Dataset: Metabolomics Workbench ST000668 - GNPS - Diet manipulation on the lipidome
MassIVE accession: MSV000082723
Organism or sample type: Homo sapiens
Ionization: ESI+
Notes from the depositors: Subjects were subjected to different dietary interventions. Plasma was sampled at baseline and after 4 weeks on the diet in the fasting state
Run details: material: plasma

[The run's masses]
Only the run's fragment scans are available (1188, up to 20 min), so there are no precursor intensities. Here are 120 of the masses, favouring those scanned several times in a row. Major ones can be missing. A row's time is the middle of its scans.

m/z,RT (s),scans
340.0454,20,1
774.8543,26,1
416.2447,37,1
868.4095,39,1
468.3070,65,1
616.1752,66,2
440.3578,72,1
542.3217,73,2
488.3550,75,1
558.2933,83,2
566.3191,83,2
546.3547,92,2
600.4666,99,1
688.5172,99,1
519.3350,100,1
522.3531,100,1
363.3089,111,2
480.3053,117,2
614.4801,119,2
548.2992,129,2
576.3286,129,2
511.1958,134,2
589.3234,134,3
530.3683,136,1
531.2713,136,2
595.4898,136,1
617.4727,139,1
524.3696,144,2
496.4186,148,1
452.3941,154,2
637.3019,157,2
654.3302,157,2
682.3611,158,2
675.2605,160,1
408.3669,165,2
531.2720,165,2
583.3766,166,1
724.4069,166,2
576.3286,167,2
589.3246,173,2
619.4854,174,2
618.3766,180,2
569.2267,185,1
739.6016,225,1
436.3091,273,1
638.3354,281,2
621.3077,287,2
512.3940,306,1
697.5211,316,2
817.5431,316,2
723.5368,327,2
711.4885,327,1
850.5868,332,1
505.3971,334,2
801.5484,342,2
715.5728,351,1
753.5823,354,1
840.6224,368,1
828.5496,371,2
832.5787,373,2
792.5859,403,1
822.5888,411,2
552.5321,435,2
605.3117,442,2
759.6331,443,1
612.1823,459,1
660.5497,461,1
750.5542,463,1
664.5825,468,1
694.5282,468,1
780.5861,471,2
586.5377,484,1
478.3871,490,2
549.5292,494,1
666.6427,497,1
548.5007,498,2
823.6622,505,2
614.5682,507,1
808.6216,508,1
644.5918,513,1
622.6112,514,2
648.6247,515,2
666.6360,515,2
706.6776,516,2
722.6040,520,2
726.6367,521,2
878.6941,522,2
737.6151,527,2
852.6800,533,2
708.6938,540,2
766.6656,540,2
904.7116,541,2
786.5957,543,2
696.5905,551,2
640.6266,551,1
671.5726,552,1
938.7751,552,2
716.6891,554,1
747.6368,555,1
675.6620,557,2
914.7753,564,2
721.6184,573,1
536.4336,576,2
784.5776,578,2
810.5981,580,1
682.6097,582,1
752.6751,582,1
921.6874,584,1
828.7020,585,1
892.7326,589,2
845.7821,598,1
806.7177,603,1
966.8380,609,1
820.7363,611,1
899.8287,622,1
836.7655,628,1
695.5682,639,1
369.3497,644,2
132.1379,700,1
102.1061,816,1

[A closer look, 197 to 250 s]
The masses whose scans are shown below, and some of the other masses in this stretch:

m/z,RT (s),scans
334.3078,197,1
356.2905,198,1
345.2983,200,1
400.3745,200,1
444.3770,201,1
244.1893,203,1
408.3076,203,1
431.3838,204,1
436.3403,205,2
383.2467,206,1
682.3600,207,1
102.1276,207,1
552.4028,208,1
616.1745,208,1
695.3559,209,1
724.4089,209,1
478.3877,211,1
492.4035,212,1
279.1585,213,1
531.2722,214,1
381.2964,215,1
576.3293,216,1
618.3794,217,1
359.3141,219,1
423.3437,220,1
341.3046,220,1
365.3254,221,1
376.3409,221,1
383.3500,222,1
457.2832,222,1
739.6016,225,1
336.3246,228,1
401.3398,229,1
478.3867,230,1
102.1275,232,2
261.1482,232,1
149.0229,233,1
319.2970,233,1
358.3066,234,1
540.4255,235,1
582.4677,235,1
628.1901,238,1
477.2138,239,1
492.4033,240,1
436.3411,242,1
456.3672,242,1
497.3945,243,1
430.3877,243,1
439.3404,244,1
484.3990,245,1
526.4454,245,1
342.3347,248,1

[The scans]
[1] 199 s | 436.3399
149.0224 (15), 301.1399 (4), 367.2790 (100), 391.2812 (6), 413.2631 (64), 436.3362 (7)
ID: Ion formula C26H46NO4+; adduct and structure open. A better scan would help confirm this. Some main peaks are unassigned, so the spectrum may be mixed.

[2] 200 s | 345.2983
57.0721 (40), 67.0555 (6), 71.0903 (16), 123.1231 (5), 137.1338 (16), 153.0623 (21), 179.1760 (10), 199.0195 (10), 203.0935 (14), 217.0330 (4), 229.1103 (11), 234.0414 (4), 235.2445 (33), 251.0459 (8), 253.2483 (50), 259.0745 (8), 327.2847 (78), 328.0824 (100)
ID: Best ion formula, uncertain: C20H41O4+. Some main peaks are unassigned, so the spectrum may be mixed.

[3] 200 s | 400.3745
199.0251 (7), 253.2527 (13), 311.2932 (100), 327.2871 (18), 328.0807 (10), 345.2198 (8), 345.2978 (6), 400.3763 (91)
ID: Best ion formula, uncertain: C24H50NO3+. A better scan would help confirm this. Estimated probability 0.77.
Peak assignments:
- 253.2527 C17H33O+
- 311.2932 C20H39O2+ (loss of C4H11NO)
- 327.2871 C20H39O3+ (loss of C4H11N)
- 400.3763 C24H50NO3+ precursor

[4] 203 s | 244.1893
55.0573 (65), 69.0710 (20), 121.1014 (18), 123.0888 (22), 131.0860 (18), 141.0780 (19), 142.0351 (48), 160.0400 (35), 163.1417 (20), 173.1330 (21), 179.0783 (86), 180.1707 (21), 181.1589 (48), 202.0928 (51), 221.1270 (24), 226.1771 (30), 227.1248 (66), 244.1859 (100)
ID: No formula scored well. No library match.

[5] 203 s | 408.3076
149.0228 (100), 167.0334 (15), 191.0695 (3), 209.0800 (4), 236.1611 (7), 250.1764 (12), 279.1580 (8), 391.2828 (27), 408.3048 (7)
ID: Likely formula C24H38O4 ([M+NH4]+, ion C24H42NO4+). Estimated probability 0.86.
Peak assignments:
- 149.0228 C8H5O3+
- 167.0334 C8H7O4+
- 279.1580 C16H23O4+
- 391.2828 C24H39O4+ (loss of NH3)

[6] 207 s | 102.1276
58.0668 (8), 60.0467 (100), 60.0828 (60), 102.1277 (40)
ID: Best ion formula, uncertain: C6H16N+. Some main peaks are unassigned, so the spectrum may be mixed.

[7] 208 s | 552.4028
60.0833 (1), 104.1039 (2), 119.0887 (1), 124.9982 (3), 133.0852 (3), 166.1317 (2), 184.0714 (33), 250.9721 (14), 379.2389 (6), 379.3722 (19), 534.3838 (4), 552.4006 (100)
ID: Ion formula C28H59NO7P+; adduct and structure open.

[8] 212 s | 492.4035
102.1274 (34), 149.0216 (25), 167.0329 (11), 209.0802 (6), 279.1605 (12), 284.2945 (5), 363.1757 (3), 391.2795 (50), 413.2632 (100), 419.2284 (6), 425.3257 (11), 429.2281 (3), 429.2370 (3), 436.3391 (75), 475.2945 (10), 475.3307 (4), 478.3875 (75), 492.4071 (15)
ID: Best ion formula, uncertain: C30H54NO4+. A better scan would help confirm this. Estimated probability 0.78.
Peak assignments:
- 102.1274 C6H16N+
- 167.0329 C8H7O4+
- 209.0802 C11H13O4+
- 279.1605 C16H23O4+
- 284.2945 C18H38NO+
- 436.3391 C26H46NO4+ (loss of C4H8)
- 478.3875 C29H52NO4+ (loss of CH2)
- 492.4071 C30H54NO4+ precursor

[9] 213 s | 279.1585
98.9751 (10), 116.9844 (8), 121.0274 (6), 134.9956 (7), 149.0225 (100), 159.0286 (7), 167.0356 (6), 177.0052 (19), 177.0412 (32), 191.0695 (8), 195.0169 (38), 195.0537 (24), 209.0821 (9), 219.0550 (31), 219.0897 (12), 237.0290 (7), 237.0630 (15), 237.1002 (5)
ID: Likely formula C16H22O4 ([M+H]+, ion C16H23O4+).

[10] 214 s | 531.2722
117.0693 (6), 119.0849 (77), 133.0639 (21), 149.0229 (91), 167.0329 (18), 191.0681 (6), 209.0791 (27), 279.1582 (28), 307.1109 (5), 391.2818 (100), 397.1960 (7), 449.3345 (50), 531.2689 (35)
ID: Best ion formula, uncertain: C33H39O6+. Estimated probability 0.43.
Peak assignments:
- 117.0693 C9H9+
- 119.0849 C9H11+
- 133.0639 C9H9O+
- 149.0229 C8H5O3+
- 167.0329 C8H7O4+
- 209.0791 C11H13O4+
- 279.1582 C16H23O4+
- 397.1960 C31H25+
- 531.2689 C33H39O6+ precursor

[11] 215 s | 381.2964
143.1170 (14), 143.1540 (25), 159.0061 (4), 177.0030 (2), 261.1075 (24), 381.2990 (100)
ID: Best ion formula, uncertain: C21H42NaO4+. Another ion of the same compound would help confirm this.

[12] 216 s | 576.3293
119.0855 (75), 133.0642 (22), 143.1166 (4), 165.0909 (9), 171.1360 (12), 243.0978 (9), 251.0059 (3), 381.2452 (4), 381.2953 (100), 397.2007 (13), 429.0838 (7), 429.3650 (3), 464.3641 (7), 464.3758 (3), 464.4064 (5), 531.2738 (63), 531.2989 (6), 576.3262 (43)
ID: Losses from the precursor: C2H7N to 531.2738. Low-mass fragments fit 119.0855 C9H11+. No formula scored well. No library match.

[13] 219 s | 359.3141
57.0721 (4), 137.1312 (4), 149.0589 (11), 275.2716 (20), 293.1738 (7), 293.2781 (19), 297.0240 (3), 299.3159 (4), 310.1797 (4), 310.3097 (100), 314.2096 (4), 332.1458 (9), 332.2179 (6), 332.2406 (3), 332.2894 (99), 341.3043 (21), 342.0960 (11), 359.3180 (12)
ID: Best ion formula, uncertain: C21H43O4+. Estimated probability 0.66.
Peak assignments:
- 137.1312 C10H17+
- 275.2716 C20H35+
- 341.3043 C21H41O3+ (loss of H2O)
- 359.3180 C21H43O4+ precursor

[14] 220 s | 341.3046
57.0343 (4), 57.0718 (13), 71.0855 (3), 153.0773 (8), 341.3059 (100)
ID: Best ion formula, uncertain: C21H41O3+.

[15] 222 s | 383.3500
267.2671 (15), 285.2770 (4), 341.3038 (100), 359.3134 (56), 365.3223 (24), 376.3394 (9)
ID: Best ion formula, uncertain: C24H47O3+. Estimated probability 0.73.
Peak assignments:
- 267.2671 C18H35O+
- 341.3038 C21H41O3+ (loss of C3H6)

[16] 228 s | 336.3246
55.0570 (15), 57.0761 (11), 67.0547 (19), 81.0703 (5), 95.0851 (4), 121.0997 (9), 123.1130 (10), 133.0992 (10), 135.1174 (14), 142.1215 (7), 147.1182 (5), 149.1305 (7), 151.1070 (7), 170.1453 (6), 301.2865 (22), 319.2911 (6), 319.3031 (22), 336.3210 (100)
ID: Low-mass fragments fit 135.1174 C10H15+, 95.0851 C7H11+, 81.0703 C6H9+, 67.0547 C5H7+. No formula scored well. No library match.

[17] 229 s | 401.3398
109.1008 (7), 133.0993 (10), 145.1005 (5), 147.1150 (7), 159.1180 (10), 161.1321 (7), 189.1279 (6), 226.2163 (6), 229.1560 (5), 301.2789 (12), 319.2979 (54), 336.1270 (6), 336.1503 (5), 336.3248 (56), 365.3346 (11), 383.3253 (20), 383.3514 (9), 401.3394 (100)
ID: Ion formula C27H45O2+; adduct and structure open.

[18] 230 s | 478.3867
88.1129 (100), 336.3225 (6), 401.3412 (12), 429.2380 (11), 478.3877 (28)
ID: Best ion formula, uncertain: C29H52NO4+. Estimated probability 0.55.
Peak assignments:
- 88.1129 C5H14N+
- 401.3412 C27H45O2+ (loss of C2H7NO2)
- 478.3877 C29H52NO4+ precursor

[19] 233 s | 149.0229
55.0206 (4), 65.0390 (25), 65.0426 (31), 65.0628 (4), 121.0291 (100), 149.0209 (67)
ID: Losses from the precursor: CO to 121.0291. Low-mass fragments fit 65.0390 C5H5+. No formula scored well. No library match.

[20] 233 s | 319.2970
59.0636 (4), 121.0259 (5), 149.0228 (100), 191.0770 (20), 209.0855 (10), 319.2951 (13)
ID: Best ion formula, uncertain: C22H39O+. Another ion of the same compound would help confirm this. Some main peaks are unassigned, so the spectrum may be mixed.

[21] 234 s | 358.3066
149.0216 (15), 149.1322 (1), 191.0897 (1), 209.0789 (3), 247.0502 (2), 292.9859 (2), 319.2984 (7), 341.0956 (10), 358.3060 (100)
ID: Best ion formula, uncertain: C22H41NNaO+. Another ion of the same compound would help confirm this.

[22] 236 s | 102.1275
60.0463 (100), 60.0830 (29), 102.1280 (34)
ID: Best ion formula, uncertain: C6H16N+. Some main peaks are unassigned, so the spectrum may be mixed.

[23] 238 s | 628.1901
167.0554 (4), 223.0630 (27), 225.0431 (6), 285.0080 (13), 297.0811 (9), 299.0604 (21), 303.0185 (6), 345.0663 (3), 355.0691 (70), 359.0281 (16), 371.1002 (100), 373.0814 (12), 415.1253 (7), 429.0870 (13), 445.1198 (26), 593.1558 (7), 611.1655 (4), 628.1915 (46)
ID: Likely siloxane background ion. Estimated probability 0.95.

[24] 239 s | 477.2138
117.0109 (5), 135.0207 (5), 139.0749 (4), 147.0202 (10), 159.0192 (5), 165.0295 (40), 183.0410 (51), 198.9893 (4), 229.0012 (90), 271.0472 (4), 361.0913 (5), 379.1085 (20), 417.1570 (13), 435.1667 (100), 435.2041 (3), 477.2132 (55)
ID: Best ion formula, uncertain: C22H39O7P2+. Estimated probability 0.74.
Peak assignments:
- 135.0207 C4H8O3P+
- 147.0202 C5H8O3P+
- 159.0192 C6H8O3P+
- 229.0012 C5H11O6P2+
- 271.0472 C8H17O6P2+
- 379.1085 C15H25O7P2+ (loss of C7H14)
- 417.1570 C19H31O6P2+ (loss of C3H8O)
- 435.1667 C19H33O7P2+ (loss of C3H6)
- 477.2132 C22H39O7P2+ precursor

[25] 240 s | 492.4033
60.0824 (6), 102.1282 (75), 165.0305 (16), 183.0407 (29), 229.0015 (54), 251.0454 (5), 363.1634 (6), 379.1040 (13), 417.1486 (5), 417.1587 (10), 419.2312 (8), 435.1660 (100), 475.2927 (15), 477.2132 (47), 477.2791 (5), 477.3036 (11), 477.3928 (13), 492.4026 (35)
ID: Best ion formula, uncertain: C30H54NO4+. A better scan would help confirm this. Some main peaks are unassigned, so the spectrum may be mixed.

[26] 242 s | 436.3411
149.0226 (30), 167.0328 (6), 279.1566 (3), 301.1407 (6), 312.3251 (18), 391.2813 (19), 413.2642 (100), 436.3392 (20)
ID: Ion formula C26H46NO4+; adduct and structure open. A better scan would help confirm this. Some main peaks are unassigned, so the spectrum may be mixed.

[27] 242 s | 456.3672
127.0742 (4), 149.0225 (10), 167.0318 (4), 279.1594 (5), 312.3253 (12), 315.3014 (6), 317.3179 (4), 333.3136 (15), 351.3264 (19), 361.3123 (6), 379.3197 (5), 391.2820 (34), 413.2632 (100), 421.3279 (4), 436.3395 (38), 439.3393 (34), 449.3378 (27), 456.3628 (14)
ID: Ion formula C26H50NO5+; adduct and structure open. A better scan would help confirm this. Some main peaks are unassigned, so the spectrum may be mixed.

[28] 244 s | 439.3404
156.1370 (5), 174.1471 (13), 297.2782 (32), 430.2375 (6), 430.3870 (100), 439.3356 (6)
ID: Best ion formula, uncertain: C26H47O5+. Another ion of the same compound would help confirm this. Some main peaks are unassigned, so the spectrum may be mixed.

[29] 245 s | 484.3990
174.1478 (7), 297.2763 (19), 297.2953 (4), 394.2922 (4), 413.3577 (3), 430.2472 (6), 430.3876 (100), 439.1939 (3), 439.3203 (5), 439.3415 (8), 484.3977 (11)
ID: Formula candidates: C28H54NO5+ 0.68. Assuming C28H54NO5+: peaks explained: 439.3415 C26H47O5+, 430.3876 C25H52NO4+, 297.2763 C19H37O2+, 174.1478 C9H20NO2+. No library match.

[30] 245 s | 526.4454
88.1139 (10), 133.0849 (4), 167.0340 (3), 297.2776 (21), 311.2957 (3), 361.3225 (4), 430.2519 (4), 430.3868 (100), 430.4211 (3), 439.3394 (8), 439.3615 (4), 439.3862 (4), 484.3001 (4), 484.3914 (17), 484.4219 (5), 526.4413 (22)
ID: Formula candidates: C31H60NO5+ 0.65. Assuming C31H60NO5+: fragment formulas: 439.3394 C26H47O5+, 430.3868 C25H52NO4+, 297.2776 C19H37O2+. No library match.

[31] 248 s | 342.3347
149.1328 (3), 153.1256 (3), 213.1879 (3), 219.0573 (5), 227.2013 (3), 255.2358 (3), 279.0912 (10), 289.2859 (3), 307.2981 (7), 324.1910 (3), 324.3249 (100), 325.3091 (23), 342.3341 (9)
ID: Likely formula C21H43NO2 ([M+H]+, ion C21H44NO2+). Estimated probability 0.77.
Peak assignments:
- 307.2981 C21H39O+ (loss of H2O + NH3)
- 324.3249 C21H42NO+ (loss of H2O)
- 325.3091 C21H41O2+ (loss of NH3)
- 342.3341 C21H44NO2+ precursor

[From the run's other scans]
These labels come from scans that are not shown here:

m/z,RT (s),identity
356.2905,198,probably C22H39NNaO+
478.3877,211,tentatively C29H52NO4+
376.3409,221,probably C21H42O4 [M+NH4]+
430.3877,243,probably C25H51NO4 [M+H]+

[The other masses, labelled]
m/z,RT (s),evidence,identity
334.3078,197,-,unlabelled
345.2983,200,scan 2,tentatively C20H41O4+ (the spectrum may be mixed)
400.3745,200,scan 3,tentatively C24H50NO3+
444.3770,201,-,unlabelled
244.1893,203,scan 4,unlabelled
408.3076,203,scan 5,probably C24H38O4 [M+NH4]+
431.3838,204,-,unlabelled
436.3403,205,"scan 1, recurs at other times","probably C26H46NO4+ (the spectrum may be mixed) (perhaps background, or a peak's tail)"
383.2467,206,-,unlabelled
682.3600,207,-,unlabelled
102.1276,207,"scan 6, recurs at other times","tentatively C6H16N+ (the spectrum may be mixed) (perhaps background, or a peak's tail)"
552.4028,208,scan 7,probably C28H59NO7P+
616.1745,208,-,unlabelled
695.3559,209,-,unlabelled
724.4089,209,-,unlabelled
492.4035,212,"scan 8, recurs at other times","tentatively C30H54NO4+ (perhaps background, or a peak's tail)"
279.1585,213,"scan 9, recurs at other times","probably C16H22O4 [M+H]+ (perhaps background, or a peak's tail)"
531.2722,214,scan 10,tentatively C33H39O6+
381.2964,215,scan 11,tentatively C21H42NaO4+
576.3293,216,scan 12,unlabelled
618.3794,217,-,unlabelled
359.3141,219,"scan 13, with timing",probably [M+H]+ of the molecule that gives 376.3409 (C21H42O4)
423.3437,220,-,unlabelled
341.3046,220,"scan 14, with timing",probably [M+H-H2O]+ of the molecule that gives 376.3409 (C21H42O4)
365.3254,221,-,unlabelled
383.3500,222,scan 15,tentatively C24H47O3+
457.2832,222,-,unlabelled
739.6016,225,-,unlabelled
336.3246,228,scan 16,unlabelled
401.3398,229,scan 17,probably C27H45O2+
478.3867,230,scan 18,tentatively C29H52NO4+
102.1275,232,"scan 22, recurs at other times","tentatively C6H16N+ (the spectrum may be mixed) (perhaps background, or a peak's tail)"
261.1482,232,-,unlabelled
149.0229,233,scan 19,unlabelled
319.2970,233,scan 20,tentatively C22H39O+ (the spectrum may be mixed)
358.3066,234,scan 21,tentatively C22H41NNaO+
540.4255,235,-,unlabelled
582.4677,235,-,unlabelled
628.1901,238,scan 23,probably a siloxane background ion
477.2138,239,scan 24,tentatively C22H39O7P2+
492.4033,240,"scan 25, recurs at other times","tentatively C30H54NO4+ (the spectrum may be mixed) (perhaps background, or a peak's tail)"
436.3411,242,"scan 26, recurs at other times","probably C26H46NO4+ (the spectrum may be mixed) (perhaps background, or a peak's tail)"
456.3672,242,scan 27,probably C26H50NO5+ (the spectrum may be mixed)
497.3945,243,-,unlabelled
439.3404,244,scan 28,tentatively C26H47O5+ (the spectrum may be mixed)
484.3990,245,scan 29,unlabelled
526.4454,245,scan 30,unlabelled
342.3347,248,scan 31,probably C21H43NO2 [M+H]+

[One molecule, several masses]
- At 221 s, 3 masses probably come from one molecule, C21H42O4: 376.3409 [M+NH4]+, 359.3141 [M+H]+ and 341.3046 [M+H-H2O]+.